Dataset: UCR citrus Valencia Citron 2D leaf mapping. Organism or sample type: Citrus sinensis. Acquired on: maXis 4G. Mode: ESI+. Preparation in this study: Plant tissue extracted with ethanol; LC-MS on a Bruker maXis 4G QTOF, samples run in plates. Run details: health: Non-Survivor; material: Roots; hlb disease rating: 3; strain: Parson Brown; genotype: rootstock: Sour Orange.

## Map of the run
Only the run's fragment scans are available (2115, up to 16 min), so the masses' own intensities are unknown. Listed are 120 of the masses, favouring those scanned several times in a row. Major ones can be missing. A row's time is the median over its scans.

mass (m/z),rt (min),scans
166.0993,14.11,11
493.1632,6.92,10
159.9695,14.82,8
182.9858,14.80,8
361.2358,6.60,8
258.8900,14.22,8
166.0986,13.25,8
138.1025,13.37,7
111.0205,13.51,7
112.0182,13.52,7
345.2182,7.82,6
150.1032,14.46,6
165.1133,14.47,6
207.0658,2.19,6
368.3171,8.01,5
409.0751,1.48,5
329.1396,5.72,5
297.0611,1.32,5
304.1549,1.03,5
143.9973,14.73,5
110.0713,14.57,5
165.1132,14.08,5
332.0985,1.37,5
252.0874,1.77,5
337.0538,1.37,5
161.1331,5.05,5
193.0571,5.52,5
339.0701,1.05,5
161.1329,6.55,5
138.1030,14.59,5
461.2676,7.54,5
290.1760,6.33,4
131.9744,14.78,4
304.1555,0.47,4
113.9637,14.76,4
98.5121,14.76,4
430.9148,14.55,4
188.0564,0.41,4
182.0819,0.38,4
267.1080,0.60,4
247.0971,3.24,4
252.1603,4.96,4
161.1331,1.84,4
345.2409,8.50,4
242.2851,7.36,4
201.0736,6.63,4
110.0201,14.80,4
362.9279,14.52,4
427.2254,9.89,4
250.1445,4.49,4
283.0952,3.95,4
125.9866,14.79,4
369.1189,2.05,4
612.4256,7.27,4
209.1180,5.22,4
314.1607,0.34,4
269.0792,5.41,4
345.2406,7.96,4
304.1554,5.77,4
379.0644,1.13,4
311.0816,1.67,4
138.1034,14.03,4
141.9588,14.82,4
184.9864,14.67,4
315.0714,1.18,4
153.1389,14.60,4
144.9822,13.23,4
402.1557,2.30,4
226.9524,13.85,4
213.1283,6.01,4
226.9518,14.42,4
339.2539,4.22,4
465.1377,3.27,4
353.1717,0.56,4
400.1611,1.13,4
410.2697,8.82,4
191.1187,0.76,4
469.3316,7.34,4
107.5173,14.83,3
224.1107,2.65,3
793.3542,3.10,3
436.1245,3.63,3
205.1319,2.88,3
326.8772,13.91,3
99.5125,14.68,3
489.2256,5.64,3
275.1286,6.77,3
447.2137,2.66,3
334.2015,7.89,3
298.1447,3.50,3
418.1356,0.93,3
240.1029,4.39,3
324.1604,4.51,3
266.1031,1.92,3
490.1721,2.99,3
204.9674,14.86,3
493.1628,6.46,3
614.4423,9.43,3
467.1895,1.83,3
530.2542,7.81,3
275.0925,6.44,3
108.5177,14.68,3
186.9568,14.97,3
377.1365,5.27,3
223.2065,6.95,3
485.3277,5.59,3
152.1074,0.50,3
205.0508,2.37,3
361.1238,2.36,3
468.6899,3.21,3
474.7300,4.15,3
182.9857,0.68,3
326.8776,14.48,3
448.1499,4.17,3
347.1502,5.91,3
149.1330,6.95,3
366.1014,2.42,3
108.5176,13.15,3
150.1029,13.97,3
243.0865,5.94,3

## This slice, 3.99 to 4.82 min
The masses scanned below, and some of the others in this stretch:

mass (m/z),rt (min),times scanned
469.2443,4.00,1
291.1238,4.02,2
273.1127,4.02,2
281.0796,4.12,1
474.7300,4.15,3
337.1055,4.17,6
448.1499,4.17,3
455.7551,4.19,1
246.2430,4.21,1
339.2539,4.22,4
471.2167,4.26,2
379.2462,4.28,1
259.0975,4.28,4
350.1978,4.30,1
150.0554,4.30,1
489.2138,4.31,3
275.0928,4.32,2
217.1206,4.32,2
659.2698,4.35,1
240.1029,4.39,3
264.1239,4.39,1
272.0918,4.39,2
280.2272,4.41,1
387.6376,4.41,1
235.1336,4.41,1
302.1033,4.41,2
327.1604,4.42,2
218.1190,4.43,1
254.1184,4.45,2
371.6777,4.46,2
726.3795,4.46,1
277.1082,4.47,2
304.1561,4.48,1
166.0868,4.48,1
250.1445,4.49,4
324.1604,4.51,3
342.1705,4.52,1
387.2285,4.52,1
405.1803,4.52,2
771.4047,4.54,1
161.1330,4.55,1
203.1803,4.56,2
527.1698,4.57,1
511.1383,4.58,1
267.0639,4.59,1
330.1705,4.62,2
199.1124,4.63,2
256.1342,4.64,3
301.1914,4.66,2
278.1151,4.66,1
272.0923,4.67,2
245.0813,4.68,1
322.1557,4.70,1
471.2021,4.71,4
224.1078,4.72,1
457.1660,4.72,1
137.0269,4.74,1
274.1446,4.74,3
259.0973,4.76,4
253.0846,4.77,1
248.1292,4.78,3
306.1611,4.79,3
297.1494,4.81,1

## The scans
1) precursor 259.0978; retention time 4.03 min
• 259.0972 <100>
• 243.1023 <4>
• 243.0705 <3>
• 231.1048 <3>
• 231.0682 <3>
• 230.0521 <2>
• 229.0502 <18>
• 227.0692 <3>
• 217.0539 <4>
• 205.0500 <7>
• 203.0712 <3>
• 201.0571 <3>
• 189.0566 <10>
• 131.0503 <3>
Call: The ion is C15H15O4+. A better scan would help confirm this.
Peaks:
259.0972 C15H15O4+ (precursor)
229.0502 C13H9O4+
227.0692 C14H11O3+
205.0500 C11H9O4+
203.0712 C12H11O3+
131.0503 C9H7O+
Chance of each structure for C15H14O4 [M+H]+:
5-Methoxyseselin, COc1cc2c(c3oc(=O)ccc13)C=CC(C)(C)O2 (0.19)
4-methoxy-8,8-dimethylpyrano[2,3-f]chromen-2-one, COc1cc(=O)oc2c3c(ccc12)OC(C)(C)C=C3 (0.06)
Luvangetin, COc1c2c(cc3ccc(=O)oc13)C=CC(C)(C)O2 (0.06)
Alloxanthoxyletin, COc1cc2oc(=O)ccc2c2c1C=CC(C)(C)O2 (0.05)
Xanthoxyletin, COc1c2c(cc3oc(=O)ccc13)OC(C)(C)C=C2 (0.03)
other (0.61)

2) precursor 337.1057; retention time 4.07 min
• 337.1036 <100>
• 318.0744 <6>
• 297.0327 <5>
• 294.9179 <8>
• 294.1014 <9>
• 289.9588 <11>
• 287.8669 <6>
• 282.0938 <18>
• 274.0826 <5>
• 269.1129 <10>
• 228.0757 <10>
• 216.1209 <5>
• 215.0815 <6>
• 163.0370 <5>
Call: Ion formula probably C18H18NaO5+. A better scan would help confirm this.

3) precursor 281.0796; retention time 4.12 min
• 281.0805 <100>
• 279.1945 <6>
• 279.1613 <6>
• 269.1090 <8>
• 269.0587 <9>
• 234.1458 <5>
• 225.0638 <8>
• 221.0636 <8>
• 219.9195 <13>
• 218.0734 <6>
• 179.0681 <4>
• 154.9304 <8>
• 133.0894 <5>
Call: Ion formula probably C15H14NaO4+. This ion alone may not settle the call.

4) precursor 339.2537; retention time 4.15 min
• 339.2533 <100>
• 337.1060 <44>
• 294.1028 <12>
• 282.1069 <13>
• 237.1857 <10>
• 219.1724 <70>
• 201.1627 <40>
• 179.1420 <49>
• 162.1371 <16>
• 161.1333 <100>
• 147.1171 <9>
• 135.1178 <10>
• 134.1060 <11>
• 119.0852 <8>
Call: The ion is C20H35O4+.
Peaks:
339.2533 C20H35O4+ (precursor)
237.1857 C15H25O2+
219.1724 C15H23O+
179.1420 C12H19O+
161.1333 C12H17+
147.1171 C11H15+
135.1178 C10H15+
119.0852 C9H11+
Chance of each structure for C20H34O4 [M+H]+:
CC(C)CC(=O)OC1CC(C)(O)C=CC2(C)CCC(O)(C(C)C)C12 (0.09)
CC(C)CC(=O)OC1CC2(C)OC2CC2(C)CCC(O)(C(C)C)C12 (0.05)
CC1CCC2C1C(=O)C(C(C)(C)O)CCC2(C)OC(=O)C(C)(C)C (0.03)
other (0.83)

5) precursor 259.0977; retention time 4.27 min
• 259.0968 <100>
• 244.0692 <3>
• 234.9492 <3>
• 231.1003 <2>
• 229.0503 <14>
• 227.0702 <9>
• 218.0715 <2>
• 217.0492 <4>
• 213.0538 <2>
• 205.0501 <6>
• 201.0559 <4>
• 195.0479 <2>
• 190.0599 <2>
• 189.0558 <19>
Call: C15H15O4+; most likely C15H14O4 as [M+H]+. No structure assigned.
Peaks:
259.0968 C15H15O4+ (precursor)
231.1003 C14H15O3+
229.0503 C13H9O4+
227.0702 C14H11O3+
217.0492 C12H9O4+
213.0538 C13H9O3+
205.0501 C11H9O4+
201.0559 C12H9O3+
189.0558 C11H9O3+
Chance of each structure for C15H14O4 [M+H]+:
Xanthoxyletin, COc1c2c(cc3oc(=O)ccc13)OC(C)(C)C=C2 (0.24)
5-Methoxyseselin, COc1cc2c(c3oc(=O)ccc13)C=CC(C)(C)O2 (0.07)
other (0.69)

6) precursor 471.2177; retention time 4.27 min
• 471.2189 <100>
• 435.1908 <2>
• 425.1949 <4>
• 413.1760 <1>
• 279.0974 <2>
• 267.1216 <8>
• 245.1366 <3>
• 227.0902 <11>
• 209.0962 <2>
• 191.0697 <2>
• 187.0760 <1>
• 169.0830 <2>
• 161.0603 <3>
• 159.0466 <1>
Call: C21H36NaO10+; most likely C21H36O10 as [M+Na]+. No structure assigned. A better scan would help confirm this.
Peaks:
471.2189 C21H36NaO10+ (precursor)
413.1760 C18H30NaO9+
209.0962 C15H13O+
191.0697 C11H11O3+
187.0760 C12H11O2+
169.0830 C7H14NaO3+
161.0603 C10H9O2+

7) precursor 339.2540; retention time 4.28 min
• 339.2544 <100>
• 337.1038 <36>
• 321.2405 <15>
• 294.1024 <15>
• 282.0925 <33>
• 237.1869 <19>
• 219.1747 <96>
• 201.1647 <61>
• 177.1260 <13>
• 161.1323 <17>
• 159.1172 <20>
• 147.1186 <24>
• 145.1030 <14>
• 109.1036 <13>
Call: Ion formula probably C20H35O4+. A better scan would help confirm this.

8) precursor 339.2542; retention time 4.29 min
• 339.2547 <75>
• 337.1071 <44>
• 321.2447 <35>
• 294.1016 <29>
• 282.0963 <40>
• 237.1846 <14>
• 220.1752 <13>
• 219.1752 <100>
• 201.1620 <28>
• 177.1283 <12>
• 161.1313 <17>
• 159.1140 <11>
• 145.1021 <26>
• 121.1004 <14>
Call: Ion formula probably C20H35O4+.
Peaks:
339.2547 C20H35O4+ (precursor)
321.2447 C20H33O3+
237.1846 C15H25O2+
219.1752 C15H23O+
177.1283 C12H17O+
161.1313 C12H17+
145.1021 C11H13+
121.1004 C9H13+

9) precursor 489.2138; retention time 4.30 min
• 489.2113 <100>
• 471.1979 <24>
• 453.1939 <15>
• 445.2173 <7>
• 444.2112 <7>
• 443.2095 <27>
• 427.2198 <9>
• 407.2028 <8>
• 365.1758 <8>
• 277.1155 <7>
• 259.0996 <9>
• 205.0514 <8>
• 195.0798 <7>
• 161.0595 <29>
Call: Ion formula probably C26H33O9+.
Peaks:
489.2113 C26H33O9+ (precursor)
471.1979 C26H31O8+
453.1939 C26H29O7+
443.2095 C25H31O7+
407.2028 C22H31O7+
365.1758 C23H25O4+
195.0798 C14H11O+
161.0595 C10H9O2+
Chance of each structure for C26H32O9 [M+H]+:
isolimonoic acid, CC1(C)OCC2(C(O)CC(=O)O)C1CC(=O)C1(C)C2CCC2(C)C(c3ccoc3)OC(=O)C3OC321 (0.04)
Limonoate A-ring-lactone, CC1(C)OC2CC(=O)OCC23C1CC(=O)C1(C)C3CCC(C)(C(O)c2ccoc2)C12OC2C(=O)O (0.04)
Ichangin, CC(C)(O)C1CC(=O)C2(C)C(CCC3(C)C(c4ccoc4)OC(=O)C4OC432)C12COC(=O)CC2O (0.03)
other (0.89)

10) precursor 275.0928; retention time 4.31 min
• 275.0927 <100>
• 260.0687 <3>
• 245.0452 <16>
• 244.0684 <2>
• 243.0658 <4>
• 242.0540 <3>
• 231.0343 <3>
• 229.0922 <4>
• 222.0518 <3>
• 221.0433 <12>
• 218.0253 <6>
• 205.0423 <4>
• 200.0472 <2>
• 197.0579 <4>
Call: C15H15O5+; most likely C15H14O5 as [M+H]+. No structure assigned. Likely class: Coumarins and derivatives.
Peaks:
275.0927 C15H15O5+ (precursor)
245.0452 C13H9O5+
243.0658 C14H11O4+
221.0433 C11H9O5+
197.0579 C13H9O2+

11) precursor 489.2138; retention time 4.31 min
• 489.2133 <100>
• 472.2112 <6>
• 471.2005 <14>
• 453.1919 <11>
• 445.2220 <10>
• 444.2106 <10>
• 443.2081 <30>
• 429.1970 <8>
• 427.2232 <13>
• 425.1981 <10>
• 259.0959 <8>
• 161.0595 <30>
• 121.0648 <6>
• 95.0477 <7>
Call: The ion is C26H33O9+. A better scan would help confirm this.
Peaks:
489.2133 C26H33O9+ (precursor)
471.2005 C26H31O8+
453.1919 C26H29O7+
445.2220 C25H33O7+
443.2081 C25H31O7+
425.1981 C25H29O6+
259.0959 C15H15O4+
161.0595 C10H9O2+
121.0648 C8H9O+
95.0477 C6H7O+
Chance of each structure for C26H32O9 [M+H]+:
isolimonoic acid, CC1(C)OCC2(C(O)CC(=O)O)C1CC(=O)C1(C)C2CCC2(C)C(c3ccoc3)OC(=O)C3OC321 (0.12)
Limonoate A-ring-lactone, CC1(C)OC2CC(=O)OCC23C1CC(=O)C1(C)C3CCC(C)(C(O)c2ccoc2)C12OC2C(=O)O (0.08)
Ichangin, CC(C)(O)C1CC(=O)C2(C)C(CCC3(C)C(c4ccoc4)OC(=O)C4OC432)C12COC(=O)CC2O (0.06)
CC1(C)OC(CC(=O)O)C2(CO)C1CC(=O)C1(C)C2CCC2(C)C(c3ccoc3)OC(=O)C3OC321 (0.04)
other (0.70)

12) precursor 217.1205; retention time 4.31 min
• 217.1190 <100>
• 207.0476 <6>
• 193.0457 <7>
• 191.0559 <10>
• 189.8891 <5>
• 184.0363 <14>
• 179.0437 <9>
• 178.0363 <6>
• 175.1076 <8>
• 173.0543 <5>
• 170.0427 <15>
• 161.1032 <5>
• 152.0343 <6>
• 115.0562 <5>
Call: The ion is C12H18NaO2+. This ion alone may not settle the call.

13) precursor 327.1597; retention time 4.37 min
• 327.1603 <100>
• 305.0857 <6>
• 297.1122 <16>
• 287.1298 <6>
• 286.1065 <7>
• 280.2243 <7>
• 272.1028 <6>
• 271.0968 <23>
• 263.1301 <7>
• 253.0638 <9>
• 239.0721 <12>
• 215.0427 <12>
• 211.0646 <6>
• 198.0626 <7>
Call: Ion formula probably C20H23O4+.

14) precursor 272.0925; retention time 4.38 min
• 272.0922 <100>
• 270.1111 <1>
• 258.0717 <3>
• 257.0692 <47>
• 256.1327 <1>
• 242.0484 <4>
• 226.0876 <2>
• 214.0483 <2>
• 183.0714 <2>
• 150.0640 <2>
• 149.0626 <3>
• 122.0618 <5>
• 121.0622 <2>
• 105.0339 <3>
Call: The ion is C15H14NO4+. A better scan would help confirm this.
Peaks:
272.0922 C15H14NO4+ (precursor)
214.0483 C12H8NO3+
105.0339 C7H5O+

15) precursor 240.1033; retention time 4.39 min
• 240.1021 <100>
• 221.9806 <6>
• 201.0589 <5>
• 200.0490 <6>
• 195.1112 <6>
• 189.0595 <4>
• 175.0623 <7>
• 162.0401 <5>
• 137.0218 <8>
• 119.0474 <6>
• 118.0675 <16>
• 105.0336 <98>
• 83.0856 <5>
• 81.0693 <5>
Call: The ion is C15H14NO2+. A better scan would help confirm this.
Peaks:
240.1021 C15H14NO2+ (precursor)
105.0336 C7H5O+
81.0693 C6H9+

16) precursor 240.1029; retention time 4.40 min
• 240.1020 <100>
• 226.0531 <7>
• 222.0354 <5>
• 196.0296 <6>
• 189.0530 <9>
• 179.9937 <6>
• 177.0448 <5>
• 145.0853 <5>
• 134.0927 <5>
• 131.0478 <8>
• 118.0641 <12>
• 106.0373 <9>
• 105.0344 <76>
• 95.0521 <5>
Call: C15H14NO2+; most likely C15H13NO2 as [M+H]+. No structure assigned. A better scan would help confirm this.
Peaks:
240.1020 C15H14NO2+ (precursor)
131.0478 C9H7O+
118.0641 C8H8N+
105.0344 C7H5O+

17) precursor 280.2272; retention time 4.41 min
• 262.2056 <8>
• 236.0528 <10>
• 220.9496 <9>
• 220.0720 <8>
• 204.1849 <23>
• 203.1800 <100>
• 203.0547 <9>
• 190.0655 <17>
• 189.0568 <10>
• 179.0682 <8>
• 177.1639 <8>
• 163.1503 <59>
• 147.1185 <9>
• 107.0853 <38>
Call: The ion is C17H30NO2+.
Peaks:
203.1800 C15H23+
177.1639 C13H21+
107.0853 C8H11+

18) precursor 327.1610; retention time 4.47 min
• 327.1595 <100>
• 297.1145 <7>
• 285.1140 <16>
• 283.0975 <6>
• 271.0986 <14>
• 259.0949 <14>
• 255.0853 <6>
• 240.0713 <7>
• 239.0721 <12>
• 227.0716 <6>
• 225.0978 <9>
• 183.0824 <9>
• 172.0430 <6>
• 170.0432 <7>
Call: The ion is C20H23O4+. A better scan would help confirm this.

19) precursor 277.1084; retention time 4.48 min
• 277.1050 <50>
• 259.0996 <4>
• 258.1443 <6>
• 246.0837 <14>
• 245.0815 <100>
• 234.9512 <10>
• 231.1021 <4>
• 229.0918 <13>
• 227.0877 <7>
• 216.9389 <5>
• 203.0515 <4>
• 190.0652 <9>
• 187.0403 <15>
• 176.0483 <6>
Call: C15H17O5+; most likely C15H16O5 as [M+H]+. No structure assigned. A better scan would help confirm this.
Peaks:
277.1050 C15H17O5+ (precursor)
245.0815 C14H13O4+
231.1021 C14H15O3+
187.0403 C11H7O3+

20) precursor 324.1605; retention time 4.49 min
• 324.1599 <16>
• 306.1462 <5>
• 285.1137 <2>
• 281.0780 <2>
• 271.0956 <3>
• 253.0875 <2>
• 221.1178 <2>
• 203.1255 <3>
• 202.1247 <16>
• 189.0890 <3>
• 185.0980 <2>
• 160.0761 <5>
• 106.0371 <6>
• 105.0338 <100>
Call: Ion formula probably C20H22NO3+. A better scan would help confirm this.
Peaks:
324.1599 C20H22NO3+ (precursor)
306.1462 C20H20NO2+
160.0761 C10H10NO+
105.0338 C7H5O+

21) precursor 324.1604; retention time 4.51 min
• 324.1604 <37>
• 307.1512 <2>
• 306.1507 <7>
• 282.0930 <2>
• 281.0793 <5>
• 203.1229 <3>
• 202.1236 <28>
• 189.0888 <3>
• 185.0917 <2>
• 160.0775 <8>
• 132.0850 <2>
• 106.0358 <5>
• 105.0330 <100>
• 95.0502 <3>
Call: Ion formula probably C20H22NO3+.
Peaks:
324.1604 C20H22NO3+ (precursor)
306.1507 C20H20NO2+
202.1236 C13H16NO+
105.0330 C7H5O+

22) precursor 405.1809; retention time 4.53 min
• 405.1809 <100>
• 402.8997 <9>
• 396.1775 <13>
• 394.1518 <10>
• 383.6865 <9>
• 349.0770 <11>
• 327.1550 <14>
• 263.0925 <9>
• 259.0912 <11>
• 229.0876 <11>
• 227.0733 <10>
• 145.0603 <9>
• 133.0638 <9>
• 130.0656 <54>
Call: Ion formula probably C24H25N2O4+. A better scan would help confirm this.

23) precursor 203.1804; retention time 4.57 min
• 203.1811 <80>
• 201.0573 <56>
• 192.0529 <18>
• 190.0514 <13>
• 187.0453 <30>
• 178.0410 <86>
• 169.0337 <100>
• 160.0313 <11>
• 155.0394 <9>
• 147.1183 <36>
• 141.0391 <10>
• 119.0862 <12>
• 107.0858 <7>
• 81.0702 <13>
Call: The ion is C15H23+. A better scan would help confirm this. Some main peaks are unassigned, so the spectrum may be mixed.

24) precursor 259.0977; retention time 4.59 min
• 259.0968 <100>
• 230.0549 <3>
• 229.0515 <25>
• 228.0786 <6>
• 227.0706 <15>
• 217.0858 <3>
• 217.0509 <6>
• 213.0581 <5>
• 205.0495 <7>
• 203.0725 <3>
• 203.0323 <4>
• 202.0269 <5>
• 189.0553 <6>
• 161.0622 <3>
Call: C15H15O4+; most likely C15H14O4 as [M+H]+. No structure assigned.
Peaks:
259.0968 C15H15O4+ (precursor)
227.0706 C14H11O3+
217.0858 C13H13O3+
217.0509 C12H9O4+
205.0495 C11H9O4+
203.0323 C11H7O4+
189.0553 C11H9O3+
Chance of each structure for C15H14O4 [M+H]+:
Xanthoxyletin, COc1c2c(cc3oc(=O)ccc13)OC(C)(C)C=C2 (0.24)
5-Methoxyseselin, COc1cc2c(c3oc(=O)ccc13)C=CC(C)(C)O2 (0.07)
other (0.69)

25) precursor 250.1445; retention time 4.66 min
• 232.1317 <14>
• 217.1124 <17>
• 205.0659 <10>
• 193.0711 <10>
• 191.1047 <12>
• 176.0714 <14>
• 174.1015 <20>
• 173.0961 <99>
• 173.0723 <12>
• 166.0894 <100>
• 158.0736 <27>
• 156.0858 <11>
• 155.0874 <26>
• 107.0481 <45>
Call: Ion formula probably C14H20NO3+.
Peaks:
232.1317 C14H18NO2+
191.1047 C12H15O2+
176.0714 C10H10NO2+
173.0961 C12H13O+
107.0481 C7H7O+

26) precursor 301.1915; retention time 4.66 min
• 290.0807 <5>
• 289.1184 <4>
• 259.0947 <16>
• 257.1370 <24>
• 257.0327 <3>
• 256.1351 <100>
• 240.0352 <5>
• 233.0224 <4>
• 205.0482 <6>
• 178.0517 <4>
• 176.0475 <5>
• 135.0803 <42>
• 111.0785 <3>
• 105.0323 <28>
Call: Ion formula probably C18H25N2O2+.
Peaks:
256.1351 C16H18NO2+
135.0803 C9H11O+
105.0323 C7H5O+

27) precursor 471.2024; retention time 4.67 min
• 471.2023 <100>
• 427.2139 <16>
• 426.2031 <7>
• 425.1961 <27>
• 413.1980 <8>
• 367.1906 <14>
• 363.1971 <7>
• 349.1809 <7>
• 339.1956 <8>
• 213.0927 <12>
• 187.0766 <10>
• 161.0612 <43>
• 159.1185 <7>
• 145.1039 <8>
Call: The ion is C26H31O8+.
Peaks:
471.2023 C26H31O8+ (precursor)
427.2139 C25H31O6+
425.1961 C25H29O6+
413.1980 C24H29O6+
367.1906 C23H27O4+
363.1971 C24H27O3+
349.1809 C23H25O3+
339.1956 C22H27O3+
213.0927 C14H13O2+
187.0766 C12H11O2+

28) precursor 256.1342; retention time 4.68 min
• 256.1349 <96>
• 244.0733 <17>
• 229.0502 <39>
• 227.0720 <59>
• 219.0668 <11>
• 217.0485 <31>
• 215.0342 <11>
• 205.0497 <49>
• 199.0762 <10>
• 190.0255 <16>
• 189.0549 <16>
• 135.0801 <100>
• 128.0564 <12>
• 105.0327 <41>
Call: Ion formula probably C16H18NO2+. Some main peaks are unassigned, so the spectrum may be mixed.

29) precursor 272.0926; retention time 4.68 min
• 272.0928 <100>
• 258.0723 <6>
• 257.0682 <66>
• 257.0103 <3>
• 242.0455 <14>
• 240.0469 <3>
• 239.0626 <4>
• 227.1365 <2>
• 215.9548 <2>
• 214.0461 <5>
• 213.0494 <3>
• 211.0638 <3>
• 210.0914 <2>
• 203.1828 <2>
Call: C15H14NO4+; most likely C15H13NO4 as [M+H]+. No structure assigned. A better scan would help confirm this.
Peaks:
272.0928 C15H14NO4+ (precursor)
242.0455 C13H8NO4+
Chance of each structure:
1-hydroxy-5,7-dimethoxy-10H-acridin-9-one, COc1cc(OC)c2[nH]c3cccc(O)c3c(=O)c2c1 as [M+H]+ (0.08)
Enkleine, COc1ccc2cc3c(=O)[nH]cc(OC)c3c(O)c2c1 as [M+H]+ (0.03)
Acronycidine, COc1cc(OC)c2c(OC)c3ccoc3nc2c1OC as [M+H-H2O]+ (0.03)
other (0.86)

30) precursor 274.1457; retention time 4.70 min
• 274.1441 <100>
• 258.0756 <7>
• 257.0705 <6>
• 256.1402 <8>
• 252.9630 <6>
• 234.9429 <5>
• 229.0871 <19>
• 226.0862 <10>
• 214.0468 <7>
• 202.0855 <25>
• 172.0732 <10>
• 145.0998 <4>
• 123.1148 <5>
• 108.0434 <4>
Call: Ion formula probably C16H20NO3+. A better scan would help confirm this.

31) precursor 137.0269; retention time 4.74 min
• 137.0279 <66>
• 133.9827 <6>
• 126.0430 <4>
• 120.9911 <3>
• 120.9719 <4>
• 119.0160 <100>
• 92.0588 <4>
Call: C4H9O3S+; most likely C4H8O3S as [M+H]+. No structure assigned.
Peaks:
137.0279 C4H9O3S+ (precursor)
119.0160 C4H7O2S+
Chance of each structure for C4H8O3S [M+H]+:
1,1-dioxothiolan-3-ol, O=S1(=O)CCC(O)C1 (0.08)
CS(=O)CC(O)C=O (in silico) (0.05)
other (0.87)

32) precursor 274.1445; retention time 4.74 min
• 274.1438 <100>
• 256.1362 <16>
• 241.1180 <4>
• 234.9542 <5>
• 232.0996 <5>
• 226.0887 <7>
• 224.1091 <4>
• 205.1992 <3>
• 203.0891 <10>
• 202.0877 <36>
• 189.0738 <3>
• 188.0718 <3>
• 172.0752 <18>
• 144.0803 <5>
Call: Ion formula probably C16H20NO3+.
Peaks:
274.1438 C16H20NO3+ (precursor)
202.0877 C12H12NO2+
188.0718 C11H10NO2+
172.0752 C11H10NO+
144.0803 C10H10N+
Chance of each structure:
Edulinine, COc1c(CC(O)C(C)(C)O)c(=O)n(C)c2ccccc12 as [M+H-H2O]+ (0.29)
COc1c(CC2OC2(C)C)c(=O)n(C)c2ccccc12 as [M+H]+ (0.18)
Orijanone, COc1c(CC(=O)C(C)C)c(=O)n(C)c2ccccc12 as [M+H]+ (0.12)
C=C(C)C(O)Cc1c(OC)c2ccccc2n(C)c1=O as [M+H]+ (0.10)
other (0.31)

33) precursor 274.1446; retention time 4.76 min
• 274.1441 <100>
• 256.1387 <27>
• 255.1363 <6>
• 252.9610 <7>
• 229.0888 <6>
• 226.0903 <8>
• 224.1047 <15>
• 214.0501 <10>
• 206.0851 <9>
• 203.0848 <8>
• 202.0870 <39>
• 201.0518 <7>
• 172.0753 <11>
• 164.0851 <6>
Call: Ion formula probably C16H20NO3+.

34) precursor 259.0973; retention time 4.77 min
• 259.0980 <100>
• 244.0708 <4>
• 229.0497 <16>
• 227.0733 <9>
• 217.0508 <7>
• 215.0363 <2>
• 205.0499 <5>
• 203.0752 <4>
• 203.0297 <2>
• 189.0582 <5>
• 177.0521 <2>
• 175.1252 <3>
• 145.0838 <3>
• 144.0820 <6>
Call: C15H15O4+; most likely C15H14O4 as [M+H]+. No structure assigned.

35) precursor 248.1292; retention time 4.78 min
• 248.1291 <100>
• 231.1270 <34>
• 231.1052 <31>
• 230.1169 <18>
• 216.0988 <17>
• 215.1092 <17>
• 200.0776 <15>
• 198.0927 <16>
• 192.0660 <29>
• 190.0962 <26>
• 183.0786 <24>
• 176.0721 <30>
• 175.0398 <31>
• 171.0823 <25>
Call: The ion is C14H18NO3+. A better scan would help confirm this.
Peaks:
248.1291 C14H18NO3+ (precursor)
230.1169 C14H16NO2+
198.0927 C13H12NO+
192.0660 C10H10NO3+
183.0786 C13H11O+
175.0398 C10H7O3+

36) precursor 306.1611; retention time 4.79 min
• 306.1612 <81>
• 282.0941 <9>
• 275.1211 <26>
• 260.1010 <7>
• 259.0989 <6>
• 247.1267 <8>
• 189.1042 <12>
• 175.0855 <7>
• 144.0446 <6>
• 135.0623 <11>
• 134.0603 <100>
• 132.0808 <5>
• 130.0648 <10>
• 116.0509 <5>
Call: Ion formula probably C19H20N3O+. A better scan would help confirm this.
Peaks:
306.1612 C19H20N3O+ (precursor)
175.0855 C10H11N2O+
144.0446 C9H6NO+
134.0603 C8H8NO+
132.0808 C9H10N+
130.0648 C9H8N+
Chance of each structure for C19H19N3O [M+H]+:
Goshuyuamide I, CNc1ccccc1C(=O)N1CCc2c([nH]c3ccccc23)C1 (0.13)
other (0.87)

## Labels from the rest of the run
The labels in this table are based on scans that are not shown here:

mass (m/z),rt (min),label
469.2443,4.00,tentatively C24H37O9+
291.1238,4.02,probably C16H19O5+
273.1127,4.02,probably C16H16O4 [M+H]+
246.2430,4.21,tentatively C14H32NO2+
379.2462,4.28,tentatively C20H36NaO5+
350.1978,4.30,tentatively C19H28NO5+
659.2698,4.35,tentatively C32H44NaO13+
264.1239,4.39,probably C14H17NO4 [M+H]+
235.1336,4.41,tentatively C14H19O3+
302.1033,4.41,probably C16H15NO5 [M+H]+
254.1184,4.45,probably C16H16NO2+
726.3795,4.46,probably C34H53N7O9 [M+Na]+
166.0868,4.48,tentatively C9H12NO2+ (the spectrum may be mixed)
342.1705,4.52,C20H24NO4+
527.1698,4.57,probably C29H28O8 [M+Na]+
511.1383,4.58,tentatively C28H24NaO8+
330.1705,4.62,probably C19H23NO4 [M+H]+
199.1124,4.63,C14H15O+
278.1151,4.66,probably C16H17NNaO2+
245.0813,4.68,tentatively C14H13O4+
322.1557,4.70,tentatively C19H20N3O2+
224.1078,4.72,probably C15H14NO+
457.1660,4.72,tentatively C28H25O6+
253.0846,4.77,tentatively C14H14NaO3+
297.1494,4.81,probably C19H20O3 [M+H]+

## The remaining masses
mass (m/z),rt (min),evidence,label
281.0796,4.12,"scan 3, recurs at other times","tentatively C15H14NaO4+ (perhaps background, or a peak's tail)"
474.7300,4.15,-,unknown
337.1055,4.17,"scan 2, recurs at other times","tentatively C18H18NaO5+ (perhaps background, or a peak's tail)"
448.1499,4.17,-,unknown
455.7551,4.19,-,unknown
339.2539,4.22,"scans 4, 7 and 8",C20H35O4+
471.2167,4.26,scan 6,probably C21H36O10 [M+Na]+
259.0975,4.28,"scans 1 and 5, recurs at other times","probably C15H14O4 [M+H]+ (perhaps background, or a peak's tail)"
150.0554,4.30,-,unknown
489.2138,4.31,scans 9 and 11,tentatively C26H33O9+
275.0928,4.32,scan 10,probably C15H14O5 [M+H]+
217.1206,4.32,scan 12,probably C12H18NaO2+
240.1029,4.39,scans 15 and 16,probably C15H13NO2 [M+H]+
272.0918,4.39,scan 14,probably C15H14NO4+
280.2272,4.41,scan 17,C17H30NO2+
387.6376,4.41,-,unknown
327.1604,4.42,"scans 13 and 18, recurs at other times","tentatively C20H23O4+ (perhaps background, or a peak's tail)"
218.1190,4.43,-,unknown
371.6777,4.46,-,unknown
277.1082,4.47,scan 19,probably C15H16O5 [M+H]+
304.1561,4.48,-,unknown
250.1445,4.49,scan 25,tentatively C14H20NO3+
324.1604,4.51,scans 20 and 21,tentatively C20H22NO3+
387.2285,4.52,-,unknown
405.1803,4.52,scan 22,tentatively C24H25N2O4+
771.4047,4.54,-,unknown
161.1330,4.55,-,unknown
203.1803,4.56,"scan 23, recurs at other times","probably C15H23+ (the spectrum may be mixed) (perhaps background, or a peak's tail)"
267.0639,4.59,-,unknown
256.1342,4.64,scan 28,tentatively C16H18NO2+ (the spectrum may be mixed)
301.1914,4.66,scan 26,tentatively C18H25N2O2+
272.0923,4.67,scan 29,probably C15H13NO4 [M+H]+
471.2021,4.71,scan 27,C26H31O8+
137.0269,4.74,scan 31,probably C4H8O3S [M+H]+
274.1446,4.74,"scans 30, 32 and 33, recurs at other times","tentatively C16H20NO3+ (perhaps background, or a peak's tail)"
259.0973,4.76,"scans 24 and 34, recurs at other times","probably C15H14O4 [M+H]+ (perhaps background, or a peak's tail)"
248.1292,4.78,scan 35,probably C14H18NO3+
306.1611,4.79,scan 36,tentatively C19H20N3O+